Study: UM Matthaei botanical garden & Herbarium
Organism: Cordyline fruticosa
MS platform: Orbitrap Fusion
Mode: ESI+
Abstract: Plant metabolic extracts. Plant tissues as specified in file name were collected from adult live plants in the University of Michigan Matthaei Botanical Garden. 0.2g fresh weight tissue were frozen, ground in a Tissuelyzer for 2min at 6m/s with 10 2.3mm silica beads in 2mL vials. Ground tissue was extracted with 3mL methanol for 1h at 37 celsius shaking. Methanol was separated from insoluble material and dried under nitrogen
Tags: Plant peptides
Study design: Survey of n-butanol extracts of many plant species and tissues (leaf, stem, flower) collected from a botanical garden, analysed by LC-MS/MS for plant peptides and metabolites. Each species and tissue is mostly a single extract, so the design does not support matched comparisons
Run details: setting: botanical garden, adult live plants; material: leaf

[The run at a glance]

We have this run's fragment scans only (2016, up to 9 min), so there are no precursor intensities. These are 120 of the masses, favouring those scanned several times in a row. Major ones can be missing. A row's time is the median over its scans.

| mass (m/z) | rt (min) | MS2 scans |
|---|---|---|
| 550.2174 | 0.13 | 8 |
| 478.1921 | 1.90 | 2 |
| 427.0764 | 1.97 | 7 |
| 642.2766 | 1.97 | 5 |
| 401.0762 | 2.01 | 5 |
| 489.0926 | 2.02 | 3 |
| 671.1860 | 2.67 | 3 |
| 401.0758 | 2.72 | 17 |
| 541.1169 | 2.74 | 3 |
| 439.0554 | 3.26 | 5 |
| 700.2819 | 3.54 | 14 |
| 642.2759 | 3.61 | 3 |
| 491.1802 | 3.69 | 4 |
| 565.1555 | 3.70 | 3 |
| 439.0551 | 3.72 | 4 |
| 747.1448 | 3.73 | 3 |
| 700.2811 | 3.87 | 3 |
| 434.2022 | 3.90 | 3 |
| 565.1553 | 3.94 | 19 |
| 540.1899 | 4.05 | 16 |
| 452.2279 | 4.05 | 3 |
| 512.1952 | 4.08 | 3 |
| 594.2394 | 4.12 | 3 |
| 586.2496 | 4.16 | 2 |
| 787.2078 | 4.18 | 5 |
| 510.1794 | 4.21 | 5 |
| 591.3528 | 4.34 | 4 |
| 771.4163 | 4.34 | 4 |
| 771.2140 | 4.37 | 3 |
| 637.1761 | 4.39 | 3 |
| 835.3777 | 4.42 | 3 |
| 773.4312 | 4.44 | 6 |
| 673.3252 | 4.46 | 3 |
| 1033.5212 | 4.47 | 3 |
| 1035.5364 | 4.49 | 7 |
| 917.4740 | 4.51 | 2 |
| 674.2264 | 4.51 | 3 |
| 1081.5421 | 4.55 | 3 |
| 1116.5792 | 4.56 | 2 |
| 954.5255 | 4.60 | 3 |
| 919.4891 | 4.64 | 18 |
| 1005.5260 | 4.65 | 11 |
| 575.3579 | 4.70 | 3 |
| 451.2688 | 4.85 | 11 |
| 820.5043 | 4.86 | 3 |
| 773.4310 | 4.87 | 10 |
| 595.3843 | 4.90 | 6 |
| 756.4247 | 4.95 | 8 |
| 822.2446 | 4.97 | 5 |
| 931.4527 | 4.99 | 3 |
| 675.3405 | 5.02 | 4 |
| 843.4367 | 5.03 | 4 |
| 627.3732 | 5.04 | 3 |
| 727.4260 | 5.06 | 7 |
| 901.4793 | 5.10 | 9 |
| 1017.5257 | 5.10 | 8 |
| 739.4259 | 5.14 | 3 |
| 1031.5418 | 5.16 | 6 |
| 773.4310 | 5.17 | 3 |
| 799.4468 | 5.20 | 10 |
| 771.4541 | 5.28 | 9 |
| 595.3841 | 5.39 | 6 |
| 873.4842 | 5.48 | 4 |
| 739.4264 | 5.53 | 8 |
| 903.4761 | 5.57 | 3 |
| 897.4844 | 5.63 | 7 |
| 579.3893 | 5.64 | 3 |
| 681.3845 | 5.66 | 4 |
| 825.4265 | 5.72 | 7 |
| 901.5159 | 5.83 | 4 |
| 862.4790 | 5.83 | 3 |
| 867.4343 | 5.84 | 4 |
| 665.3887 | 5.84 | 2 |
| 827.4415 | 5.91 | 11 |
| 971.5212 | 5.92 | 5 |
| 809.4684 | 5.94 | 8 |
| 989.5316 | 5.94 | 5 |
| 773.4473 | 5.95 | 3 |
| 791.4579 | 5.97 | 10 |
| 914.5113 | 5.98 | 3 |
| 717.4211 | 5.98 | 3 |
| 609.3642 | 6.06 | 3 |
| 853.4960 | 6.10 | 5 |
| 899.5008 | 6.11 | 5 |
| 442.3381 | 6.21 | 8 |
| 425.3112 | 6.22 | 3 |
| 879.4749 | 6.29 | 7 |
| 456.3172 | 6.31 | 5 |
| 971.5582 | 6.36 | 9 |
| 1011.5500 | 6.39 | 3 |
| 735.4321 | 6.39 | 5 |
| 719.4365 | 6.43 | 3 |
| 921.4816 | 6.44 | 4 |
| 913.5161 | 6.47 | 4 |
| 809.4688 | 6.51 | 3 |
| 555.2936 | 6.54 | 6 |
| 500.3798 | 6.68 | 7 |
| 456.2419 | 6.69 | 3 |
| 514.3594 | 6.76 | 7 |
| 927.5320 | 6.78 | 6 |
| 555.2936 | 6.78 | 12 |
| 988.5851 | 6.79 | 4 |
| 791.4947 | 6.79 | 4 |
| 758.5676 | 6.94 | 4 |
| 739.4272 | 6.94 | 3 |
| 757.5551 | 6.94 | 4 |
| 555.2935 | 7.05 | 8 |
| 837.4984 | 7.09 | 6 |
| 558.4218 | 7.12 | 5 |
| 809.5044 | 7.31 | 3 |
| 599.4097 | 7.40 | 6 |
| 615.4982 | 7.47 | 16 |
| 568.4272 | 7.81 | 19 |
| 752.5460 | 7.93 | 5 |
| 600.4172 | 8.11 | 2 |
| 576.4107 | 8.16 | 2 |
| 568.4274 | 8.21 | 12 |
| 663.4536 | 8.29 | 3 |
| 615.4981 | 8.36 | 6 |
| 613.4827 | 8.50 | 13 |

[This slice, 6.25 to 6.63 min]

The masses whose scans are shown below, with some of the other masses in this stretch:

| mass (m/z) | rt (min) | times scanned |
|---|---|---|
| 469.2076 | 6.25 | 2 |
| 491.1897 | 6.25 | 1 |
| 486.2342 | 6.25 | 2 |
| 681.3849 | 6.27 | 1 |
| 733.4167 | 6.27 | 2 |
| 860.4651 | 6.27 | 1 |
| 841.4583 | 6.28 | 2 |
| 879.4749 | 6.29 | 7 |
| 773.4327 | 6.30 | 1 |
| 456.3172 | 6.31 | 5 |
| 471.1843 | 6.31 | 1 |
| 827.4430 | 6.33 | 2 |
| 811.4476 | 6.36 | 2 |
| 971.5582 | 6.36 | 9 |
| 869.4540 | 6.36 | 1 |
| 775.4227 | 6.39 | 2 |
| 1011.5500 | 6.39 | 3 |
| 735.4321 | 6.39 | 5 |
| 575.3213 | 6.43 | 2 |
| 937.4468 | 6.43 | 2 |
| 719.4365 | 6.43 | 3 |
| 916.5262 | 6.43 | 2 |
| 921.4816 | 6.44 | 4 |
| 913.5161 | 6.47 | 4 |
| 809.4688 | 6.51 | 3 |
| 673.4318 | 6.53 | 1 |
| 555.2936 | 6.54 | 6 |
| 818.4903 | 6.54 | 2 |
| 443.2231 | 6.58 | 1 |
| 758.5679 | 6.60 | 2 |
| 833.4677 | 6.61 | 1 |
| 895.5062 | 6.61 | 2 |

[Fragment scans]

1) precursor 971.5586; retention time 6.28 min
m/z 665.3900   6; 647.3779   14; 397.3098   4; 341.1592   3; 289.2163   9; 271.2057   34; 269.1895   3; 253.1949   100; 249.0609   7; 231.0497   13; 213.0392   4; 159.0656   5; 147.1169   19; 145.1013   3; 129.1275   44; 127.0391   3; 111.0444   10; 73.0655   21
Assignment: By mass alone: 147.1169 C11H15+, 129.1275 C8H17O+, 111.0444 C6H7O2+, 73.0655 C4H9O+. No confident formula. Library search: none.

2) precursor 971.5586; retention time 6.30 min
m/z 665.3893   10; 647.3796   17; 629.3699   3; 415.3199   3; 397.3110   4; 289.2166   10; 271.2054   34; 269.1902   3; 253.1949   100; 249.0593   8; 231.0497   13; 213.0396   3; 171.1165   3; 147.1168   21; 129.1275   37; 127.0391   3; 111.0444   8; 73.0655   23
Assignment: By mass alone: 147.1168 C11H15+, 129.1275 C8H17O+, 111.0444 C6H7O2+, 73.0655 C4H9O+. No confident formula. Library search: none.

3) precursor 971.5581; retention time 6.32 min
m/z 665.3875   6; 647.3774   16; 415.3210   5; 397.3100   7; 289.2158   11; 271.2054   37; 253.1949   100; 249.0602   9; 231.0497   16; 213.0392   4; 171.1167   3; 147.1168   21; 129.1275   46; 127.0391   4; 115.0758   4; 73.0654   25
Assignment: By mass alone: 147.1168 C11H15+, 129.1275 C8H17O+, 73.0654 C4H9O+. No confident formula. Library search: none.

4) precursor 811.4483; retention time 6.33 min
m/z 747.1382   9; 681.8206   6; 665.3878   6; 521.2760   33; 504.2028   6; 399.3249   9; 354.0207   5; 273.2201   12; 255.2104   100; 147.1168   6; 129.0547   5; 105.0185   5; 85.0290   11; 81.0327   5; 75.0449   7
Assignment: Best ion formula, uncertain: C42H67O15+.
Assigned peaks: m/z 75.0449 C3H7O2+; m/z 81.0327 C5H5O+; m/z 85.0290 C4H5O2+; m/z 105.0185 C3H5O4+; m/z 129.0547 C6H9O3+; m/z 147.1168 C11H15+; m/z 255.2104 C19H27+; m/z 273.2201 C19H29O+; m/z 399.3249 C27H43O2+; m/z 521.2760 C28H41O9+; m/z 665.3878 C36H57O11+ loss of C6H10O4
Candidates, with the chance of each: CC1CCC2(OC1)OC1CC3C4CCC5CC(OC6OC(OC7OCC(O)C(O)C7O)C(OC7OCC(O)C(O)C7O)C(O)C6O)CCC5(C)C4CCC3(C)C1C2C as [M+H-H2O]+ (6%); CC1CCC2(OC1)OC1CC3C4CCC5CC(OC6OC(COC(=O)CC(=O)O)C(OC7OC(C)C(O)C(O)C7O)C(O)C6O)CCC5(C)C4CCC3(C)C1C2C as [M+H]+ (in silico) (4%); CC1CCC2(OC1)OC1CC3C4CCC5CC(OC6OC(C)C(OC7OC(COC(=O)CC(=O)O)C(O)C(O)C7O)C(O)C6O)CCC5(C)C4CCC3(C)C1C2C as [M+H]+ (in silico) (3%); other (87%)

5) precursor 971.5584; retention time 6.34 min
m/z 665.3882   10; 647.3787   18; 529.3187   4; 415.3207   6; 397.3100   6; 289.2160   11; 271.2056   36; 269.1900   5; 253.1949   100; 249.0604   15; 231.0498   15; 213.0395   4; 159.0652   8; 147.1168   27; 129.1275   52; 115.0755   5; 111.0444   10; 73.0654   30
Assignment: By mass alone: 147.1168 C11H15+, 129.1275 C8H17O+, 115.0755 C6H11O2+, 111.0444 C6H7O2+, 73.0654 C4H9O+. No confident formula. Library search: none.

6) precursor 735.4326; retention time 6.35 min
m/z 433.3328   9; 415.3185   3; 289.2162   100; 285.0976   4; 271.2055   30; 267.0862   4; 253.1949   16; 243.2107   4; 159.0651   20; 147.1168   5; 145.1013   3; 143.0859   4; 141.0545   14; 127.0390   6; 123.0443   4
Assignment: Ranked ion formulas (unconfirmed): C40H63O12+ 0.67. Top candidate: [M+H]+ of C40H62O12. If C40H63O12+: peaks explained: 433.3328 C27H45O4+, 289.2162 C19H29O2+, 271.2055 C19H27O+, 253.1949 C19H25+, 243.2107 C18H27+, 159.0651 C7H11O4+, 147.1168 C11H15+, 143.0859 C11H11+, 141.0545 C7H9O3+. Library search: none.

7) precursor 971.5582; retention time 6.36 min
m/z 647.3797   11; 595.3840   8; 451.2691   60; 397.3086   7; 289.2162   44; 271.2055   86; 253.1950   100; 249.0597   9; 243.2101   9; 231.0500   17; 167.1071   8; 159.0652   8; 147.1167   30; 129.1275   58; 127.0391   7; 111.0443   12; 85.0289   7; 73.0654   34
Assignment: By mass alone: 147.1167 C11H15+, 129.1275 C8H17O+, 111.0443 C6H7O2+, 85.0289 C4H5O2+, 73.0654 C4H9O+. No confident formula. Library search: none.

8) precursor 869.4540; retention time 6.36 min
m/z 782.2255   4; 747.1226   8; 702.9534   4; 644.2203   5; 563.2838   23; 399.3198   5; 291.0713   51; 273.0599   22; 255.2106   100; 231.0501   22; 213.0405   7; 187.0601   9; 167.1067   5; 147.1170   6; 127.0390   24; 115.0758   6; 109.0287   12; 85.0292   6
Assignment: Best ion formula, uncertain: C44H69O17+.
Assigned peaks: m/z 85.0292 C4H5O2+; m/z 109.0287 C6H5O2+; m/z 115.0758 C6H11O2+; m/z 147.1170 C11H15+; m/z 167.1067 C10H15O2+; m/z 187.0601 C8H11O5+; m/z 213.0405 C9H9O6+; m/z 231.0501 C9H11O7+; m/z 255.2106 C19H27+; m/z 273.0599 C11H13O8+; m/z 291.0713 C11H15O9+; m/z 563.2838 C30H43O10+

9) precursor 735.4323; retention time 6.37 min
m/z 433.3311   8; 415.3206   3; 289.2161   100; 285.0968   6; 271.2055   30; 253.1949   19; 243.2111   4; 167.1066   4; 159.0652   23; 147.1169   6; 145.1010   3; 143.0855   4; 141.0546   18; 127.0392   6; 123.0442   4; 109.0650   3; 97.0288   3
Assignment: Ranked ion formulas (unconfirmed): C40H63O12+ 0.63. Top candidate: [M+H]+ of C40H62O12. If C40H63O12+: fragments: 433.3311 C27H45O4+, 289.2161 C19H29O2+, 285.0968 C13H17O7+, 271.2055 C19H27O+, 253.1949 C19H25+, 167.1066 C10H15O2+, 159.0652 C7H11O4+, 147.1169 C11H15+, 141.0546 C7H9O3+. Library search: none.

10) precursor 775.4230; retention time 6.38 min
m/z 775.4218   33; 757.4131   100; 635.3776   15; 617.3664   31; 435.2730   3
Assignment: Best ion formula, uncertain: C40H64NaO13+.
Assigned peaks: m/z 757.4131 C40H62NaO12+ loss of H2O; m/z 775.4218 C40H64NaO13+ (precursor)

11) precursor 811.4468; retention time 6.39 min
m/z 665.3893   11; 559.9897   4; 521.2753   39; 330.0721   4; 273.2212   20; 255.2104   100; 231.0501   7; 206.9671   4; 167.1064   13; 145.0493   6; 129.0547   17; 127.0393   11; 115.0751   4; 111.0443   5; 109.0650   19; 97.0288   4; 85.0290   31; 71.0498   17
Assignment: Best ion formula, uncertain: C42H67O15+.
Assigned peaks: m/z 71.0498 C4H7O+; m/z 85.0290 C4H5O2+; m/z 109.0650 C7H9O+; m/z 111.0443 C6H7O2+; m/z 115.0751 C6H11O2+; m/z 129.0547 C6H9O3+; m/z 145.0493 C6H9O4+; m/z 167.1064 C10H15O2+; m/z 231.0501 C9H11O7+; m/z 255.2104 C19H27+; m/z 273.2212 C19H29O+; m/z 521.2753 C28H41O9+; m/z 665.3893 C36H57O11+ loss of C6H10O4

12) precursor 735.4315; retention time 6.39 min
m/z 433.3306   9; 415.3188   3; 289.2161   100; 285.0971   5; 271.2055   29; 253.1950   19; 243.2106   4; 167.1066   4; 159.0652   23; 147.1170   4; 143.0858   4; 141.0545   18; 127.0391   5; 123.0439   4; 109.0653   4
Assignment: Ranked ion formulas (unconfirmed): C40H63O12+ 0.72. Top candidate: [M+H]+ of C40H62O12. If C40H63O12+: assigned product ions: 433.3306 C27H45O4+, 289.2161 C19H29O2+, 285.0971 C13H17O7+, 271.2055 C19H27O+, 253.1950 C19H25+, 243.2106 C18H27+, 167.1066 C10H15O2+, 159.0652 C7H11O4+, 147.1170 C11H15+, 141.0545 C7H9O3+, 123.0439 C7H7O2+. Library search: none.

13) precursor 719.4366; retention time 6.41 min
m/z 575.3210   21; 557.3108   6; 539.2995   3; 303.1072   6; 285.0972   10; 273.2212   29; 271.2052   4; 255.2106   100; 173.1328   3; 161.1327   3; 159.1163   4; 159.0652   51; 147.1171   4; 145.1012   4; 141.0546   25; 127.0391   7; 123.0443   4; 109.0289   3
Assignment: Best ion formula, uncertain: C40H63O11+.
Assigned peaks: m/z 141.0546 C7H9O3+; m/z 159.0652 C7H11O4+; m/z 255.2106 C19H27+; m/z 273.2212 C19H29O+; m/z 285.0972 C13H17O7+; m/z 303.1072 C13H19O8+; m/z 557.3108 C32H45O8+ loss of C8H18O3; m/z 575.3210 C32H47O9+ loss of C8H16O2

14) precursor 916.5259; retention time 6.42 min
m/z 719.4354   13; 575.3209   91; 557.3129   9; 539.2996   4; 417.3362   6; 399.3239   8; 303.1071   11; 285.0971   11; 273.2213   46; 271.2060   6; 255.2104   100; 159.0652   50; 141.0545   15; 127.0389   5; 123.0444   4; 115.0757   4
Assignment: Ion C46H78NO17+, likely [M+NH4]+ of C46H74O17; structure open.
Assigned peaks: m/z 141.0545 C7H9O3+; m/z 159.0652 C7H11O4+; m/z 255.2104 C19H27+; m/z 271.2060 C19H27O+; m/z 273.2213 C19H29O+; m/z 285.0971 C13H17O7+; m/z 303.1071 C13H19O8+; m/z 417.3362 C27H45O3+; m/z 575.3209 C32H47O9+; m/z 719.4354 C40H63O11+ loss of C6H15NO6

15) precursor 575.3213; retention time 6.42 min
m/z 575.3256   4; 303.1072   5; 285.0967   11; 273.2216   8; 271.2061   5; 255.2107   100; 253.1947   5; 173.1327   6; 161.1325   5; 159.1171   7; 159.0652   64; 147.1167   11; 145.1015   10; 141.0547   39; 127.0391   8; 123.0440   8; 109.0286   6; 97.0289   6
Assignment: Ion formula C32H47O9+; adduct and structure open.
Assigned peaks: m/z 97.0289 C5H5O2+; m/z 109.0286 C6H5O2+; m/z 123.0440 C7H7O2+; m/z 141.0547 C7H9O3+; m/z 145.1015 C11H13+; m/z 147.1167 C11H15+; m/z 159.0652 C7H11O4+; m/z 159.1171 C12H15+; m/z 161.1325 C12H17+; m/z 173.1327 C13H17+; m/z 253.1947 C19H25+; m/z 255.2107 C19H27+; m/z 271.2061 C19H27O+; m/z 273.2216 C19H29O+; m/z 285.0967 C13H17O7+; m/z 303.1072 C13H19O8+; m/z 575.3256 C32H47O9+ (precursor)

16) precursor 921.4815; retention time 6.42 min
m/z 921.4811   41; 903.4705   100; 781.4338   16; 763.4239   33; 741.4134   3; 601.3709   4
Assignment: Elutes with scan 14, and together they fit one molecule, C46H74O17, as [M+NH4]+ there and [M+Na]+ here. So this ion is probably C46H74NaO17+.
Assigned peaks: m/z 903.4705 C46H72NaO16+ loss of H2O; m/z 921.4811 C46H74NaO17+ (precursor)

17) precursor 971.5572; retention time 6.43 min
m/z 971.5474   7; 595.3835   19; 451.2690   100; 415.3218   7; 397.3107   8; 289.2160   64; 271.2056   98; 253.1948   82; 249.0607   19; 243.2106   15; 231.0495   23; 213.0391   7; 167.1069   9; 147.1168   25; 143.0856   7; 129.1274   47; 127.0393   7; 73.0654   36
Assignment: By mass alone: 147.1168 C11H15+, 143.0856 C11H11+, 73.0654 C4H9O+. No confident formula. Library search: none.

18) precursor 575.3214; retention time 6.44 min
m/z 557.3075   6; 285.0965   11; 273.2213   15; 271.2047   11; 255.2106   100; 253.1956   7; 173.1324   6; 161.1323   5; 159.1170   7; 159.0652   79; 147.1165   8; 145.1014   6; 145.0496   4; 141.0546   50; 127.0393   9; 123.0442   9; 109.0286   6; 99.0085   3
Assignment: Ion formula C32H47O9+; adduct and structure open.
Assigned peaks: m/z 109.0286 C6H5O2+; m/z 123.0442 C7H7O2+; m/z 141.0546 C7H9O3+; m/z 145.1014 C11H13+; m/z 147.1165 C11H15+; m/z 159.0652 C7H11O4+; m/z 159.1170 C12H15+; m/z 161.1323 C12H17+; m/z 173.1324 C13H17+; m/z 253.1956 C19H25+; m/z 255.2106 C19H27+; m/z 271.2047 C19H27O+; m/z 273.2213 C19H29O+; m/z 285.0965 C13H17O7+

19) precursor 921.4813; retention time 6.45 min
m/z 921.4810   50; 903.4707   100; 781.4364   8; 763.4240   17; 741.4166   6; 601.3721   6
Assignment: Comes out with scan 14, and together they fit one molecule, C46H74O17, as [M+NH4]+ there and [M+Na]+ here. The ion is then C46H74NaO17+.
Assigned peaks: m/z 741.4166 C40H62NaO11+ loss of C6H12O6; m/z 903.4707 C46H72NaO16+ loss of H2O; m/z 921.4810 C46H74NaO17+ (precursor)

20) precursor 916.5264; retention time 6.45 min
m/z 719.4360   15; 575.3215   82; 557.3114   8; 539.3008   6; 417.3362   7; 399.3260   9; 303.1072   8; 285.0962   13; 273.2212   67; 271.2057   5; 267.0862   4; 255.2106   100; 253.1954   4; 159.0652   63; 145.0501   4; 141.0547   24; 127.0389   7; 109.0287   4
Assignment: Ion C46H78NO17+, likely [M+NH4]+ of C46H74O17; structure open. Class: Steroids and steroid derivatives.
Assigned peaks: m/z 141.0547 C7H9O3+; m/z 159.0652 C7H11O4+; m/z 255.2106 C19H27+; m/z 271.2057 C19H27O+; m/z 273.2212 C19H29O+; m/z 285.0962 C13H17O7+; m/z 303.1072 C13H19O8+; m/z 399.3260 C27H43O2+; m/z 417.3362 C27H45O3+; m/z 575.3215 C32H47O9+; m/z 719.4360 C40H63O11+ loss of C6H15NO6

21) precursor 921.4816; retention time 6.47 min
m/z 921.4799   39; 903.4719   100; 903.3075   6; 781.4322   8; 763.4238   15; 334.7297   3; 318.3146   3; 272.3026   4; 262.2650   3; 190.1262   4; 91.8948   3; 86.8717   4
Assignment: Appears at about the same time as scan 14, and together they fit one molecule, C46H74O17, as [M+NH4]+ there and [M+Na]+ here. That would make the ion C46H74NaO17+.
Assigned peaks: m/z 781.4322 C39H66NaO14+ loss of C7H8O3; m/z 903.4719 C46H72NaO16+ loss of H2O; m/z 921.4799 C46H74NaO17+ (precursor)

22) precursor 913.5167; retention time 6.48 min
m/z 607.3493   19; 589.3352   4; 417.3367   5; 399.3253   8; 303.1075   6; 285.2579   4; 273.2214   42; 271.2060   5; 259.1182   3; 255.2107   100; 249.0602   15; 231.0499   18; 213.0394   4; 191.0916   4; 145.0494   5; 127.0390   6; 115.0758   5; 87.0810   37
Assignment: Best ion formula, uncertain: C47H77O17+.
Assigned peaks: m/z 87.0810 C5H11O+; m/z 115.0758 C6H11O2+; m/z 145.0494 C6H9O4+; m/z 191.0916 C8H15O5+; m/z 231.0499 C9H11O7+; m/z 249.0602 C9H13O8+; m/z 255.2107 C19H27+; m/z 271.2060 C19H27O+; m/z 273.2214 C19H29O+; m/z 303.1075 C13H19O8+; m/z 399.3253 C27H43O2+; m/z 417.3367 C27H45O3+; m/z 589.3352 C33H49O9+; m/z 607.3493 C33H51O10+

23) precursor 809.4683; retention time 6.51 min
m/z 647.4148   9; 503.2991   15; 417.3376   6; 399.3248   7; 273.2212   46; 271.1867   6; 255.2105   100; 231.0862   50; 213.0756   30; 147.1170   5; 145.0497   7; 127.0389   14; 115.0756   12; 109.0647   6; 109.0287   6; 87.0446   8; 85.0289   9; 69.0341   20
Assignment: Best ion formula, uncertain: C43H69O14+.
Assigned peaks: m/z 69.0341 C4H5O+; m/z 85.0289 C4H5O2+; m/z 87.0446 C4H7O2+; m/z 109.0287 C6H5O2+; m/z 109.0647 C7H9O+; m/z 115.0756 C6H11O2+; m/z 145.0497 C6H9O4+; m/z 147.1170 C11H15+; m/z 213.0756 C10H13O5+; m/z 231.0862 C10H15O6+; m/z 255.2105 C19H27+; m/z 273.2212 C19H29O+; m/z 399.3248 C27H43O2+; m/z 417.3376 C27H45O3+; m/z 503.2991 C29H43O7+; m/z 647.4148 C37H59O9+ loss of C6H10O5

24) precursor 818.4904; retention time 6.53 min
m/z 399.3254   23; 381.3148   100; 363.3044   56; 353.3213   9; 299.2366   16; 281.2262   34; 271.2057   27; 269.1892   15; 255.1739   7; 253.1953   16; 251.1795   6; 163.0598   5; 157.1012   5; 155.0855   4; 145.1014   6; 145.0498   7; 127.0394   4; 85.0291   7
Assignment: Ion C41H72NO15+, likely [M+NH4]+ of C41H68O15; structure open.
Assigned peaks: m/z 85.0291 C4H5O2+; m/z 145.0498 C6H9O4+; m/z 145.1014 C11H13+; m/z 155.0855 C12H11+; m/z 157.1012 C12H13+; m/z 163.0598 C6H11O5+; m/z 251.1795 C19H23+; m/z 253.1953 C19H25+; m/z 255.1739 C18H23O+; m/z 269.1892 C19H25O+; m/z 271.2057 C19H27O+; m/z 281.2262 C21H29+; m/z 299.2366 C21H31O+; m/z 353.3213 C26H41+; m/z 363.3044 C27H39+; m/z 381.3148 C27H41O+; m/z 399.3254 C27H43O2+

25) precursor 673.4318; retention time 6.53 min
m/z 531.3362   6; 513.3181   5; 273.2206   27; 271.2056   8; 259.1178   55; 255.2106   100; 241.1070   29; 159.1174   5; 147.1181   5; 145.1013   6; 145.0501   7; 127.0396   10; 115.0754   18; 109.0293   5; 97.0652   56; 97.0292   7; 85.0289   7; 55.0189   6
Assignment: Best ion formula, uncertain: C39H61O9+.
Assigned peaks: m/z 85.0289 C4H5O2+; m/z 97.0292 C5H5O2+; m/z 97.0652 C6H9O+; m/z 109.0293 C6H5O2+; m/z 115.0754 C6H11O2+; m/z 145.0501 C6H9O4+; m/z 145.1013 C11H13+; m/z 159.1174 C12H15+; m/z 241.1070 C12H17O5+; m/z 255.2106 C19H27+; m/z 259.1178 C12H19O6+; m/z 271.2056 C19H27O+; m/z 273.2206 C19H29O+

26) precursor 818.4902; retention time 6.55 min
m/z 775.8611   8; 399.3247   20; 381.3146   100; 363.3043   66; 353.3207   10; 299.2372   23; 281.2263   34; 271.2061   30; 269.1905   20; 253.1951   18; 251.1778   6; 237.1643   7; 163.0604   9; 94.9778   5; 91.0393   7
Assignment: Ion C41H72NO15+, likely [M+NH4]+ of C41H68O15; structure open.
Assigned peaks: m/z 91.0393 C3H7O3+; m/z 163.0604 C6H11O5+; m/z 237.1643 C18H21+; m/z 253.1951 C19H25+; m/z 269.1905 C19H25O+; m/z 271.2061 C19H27O+; m/z 281.2263 C21H29+; m/z 299.2372 C21H31O+; m/z 353.3207 C26H41+; m/z 363.3043 C27H39+; m/z 381.3146 C27H41O+; m/z 399.3247 C27H43O2+

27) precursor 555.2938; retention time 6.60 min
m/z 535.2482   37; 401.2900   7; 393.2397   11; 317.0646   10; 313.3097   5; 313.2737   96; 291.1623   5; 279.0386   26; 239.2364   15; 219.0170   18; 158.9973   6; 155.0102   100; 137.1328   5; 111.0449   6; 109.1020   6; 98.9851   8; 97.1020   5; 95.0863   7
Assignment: A weak lead: LPI 16:0, C25H49O12P, [M+H-H2O]+.
Assigned peaks: m/z 95.0863 C7H11+; m/z 97.1020 C7H13+; m/z 98.9851 H4O4P+; m/z 109.1020 C8H13+; m/z 111.0449 C6H7O2+; m/z 137.1328 C10H17+; m/z 155.0102 C3H8O5P+; m/z 239.2364 C16H31O+; m/z 313.2737 C19H37O3+; m/z 313.3097 C20H41O2+; m/z 317.0646 C9H18O10P+; m/z 393.2397 C19H38O6P+ loss of C6H10O5; m/z 401.2900 C22H41O6+ loss of C3H7O5P

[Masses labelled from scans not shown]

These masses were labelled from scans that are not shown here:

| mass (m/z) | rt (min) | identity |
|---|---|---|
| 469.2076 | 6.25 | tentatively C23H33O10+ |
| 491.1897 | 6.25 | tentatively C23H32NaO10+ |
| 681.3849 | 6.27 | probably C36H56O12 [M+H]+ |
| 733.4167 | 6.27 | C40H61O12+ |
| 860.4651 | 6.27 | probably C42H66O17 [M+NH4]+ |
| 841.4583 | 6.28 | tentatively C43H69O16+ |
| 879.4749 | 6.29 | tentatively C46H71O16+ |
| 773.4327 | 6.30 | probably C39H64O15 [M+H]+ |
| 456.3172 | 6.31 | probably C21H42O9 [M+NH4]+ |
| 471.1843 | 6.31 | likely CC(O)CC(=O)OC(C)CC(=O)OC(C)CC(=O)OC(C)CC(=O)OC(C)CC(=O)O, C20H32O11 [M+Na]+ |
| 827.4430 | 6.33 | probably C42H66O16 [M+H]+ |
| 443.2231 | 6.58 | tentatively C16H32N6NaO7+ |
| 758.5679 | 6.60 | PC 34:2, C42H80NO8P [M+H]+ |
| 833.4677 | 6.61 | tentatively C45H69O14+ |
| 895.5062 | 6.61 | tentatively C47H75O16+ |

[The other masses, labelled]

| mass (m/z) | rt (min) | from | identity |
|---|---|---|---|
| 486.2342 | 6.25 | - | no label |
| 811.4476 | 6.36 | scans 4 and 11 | tentatively C42H67O15+ |
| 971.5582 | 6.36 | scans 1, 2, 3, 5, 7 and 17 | no label |
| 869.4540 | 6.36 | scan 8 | tentatively C44H69O17+ |
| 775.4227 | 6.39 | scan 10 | tentatively C40H64NaO13+ |
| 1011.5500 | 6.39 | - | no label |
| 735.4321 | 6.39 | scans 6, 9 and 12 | no label |
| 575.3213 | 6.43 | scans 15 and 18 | C32H47O9+ |
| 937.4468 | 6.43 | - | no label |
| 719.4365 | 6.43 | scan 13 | tentatively C40H63O11+ |
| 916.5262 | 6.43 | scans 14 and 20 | probably C46H74O17 [M+NH4]+ |
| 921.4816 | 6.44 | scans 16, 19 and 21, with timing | probably [M+Na]+ of the molecule that gives 916.5262 (C46H74O17) |
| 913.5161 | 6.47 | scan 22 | tentatively C47H77O17+ |
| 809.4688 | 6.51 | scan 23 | tentatively C43H69O14+ |
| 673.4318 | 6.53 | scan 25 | tentatively C39H61O9+ |
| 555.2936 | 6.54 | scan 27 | tentatively LPI 16:0, C25H49O12P [M+H-H2O]+ |
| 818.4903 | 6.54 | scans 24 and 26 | probably C41H68O15 [M+NH4]+ |

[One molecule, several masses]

- At 6.43 min, 2 masses probably come from one molecule, C46H74O17: 916.5262 [M+NH4]+ and 921.4816 [M+Na]+.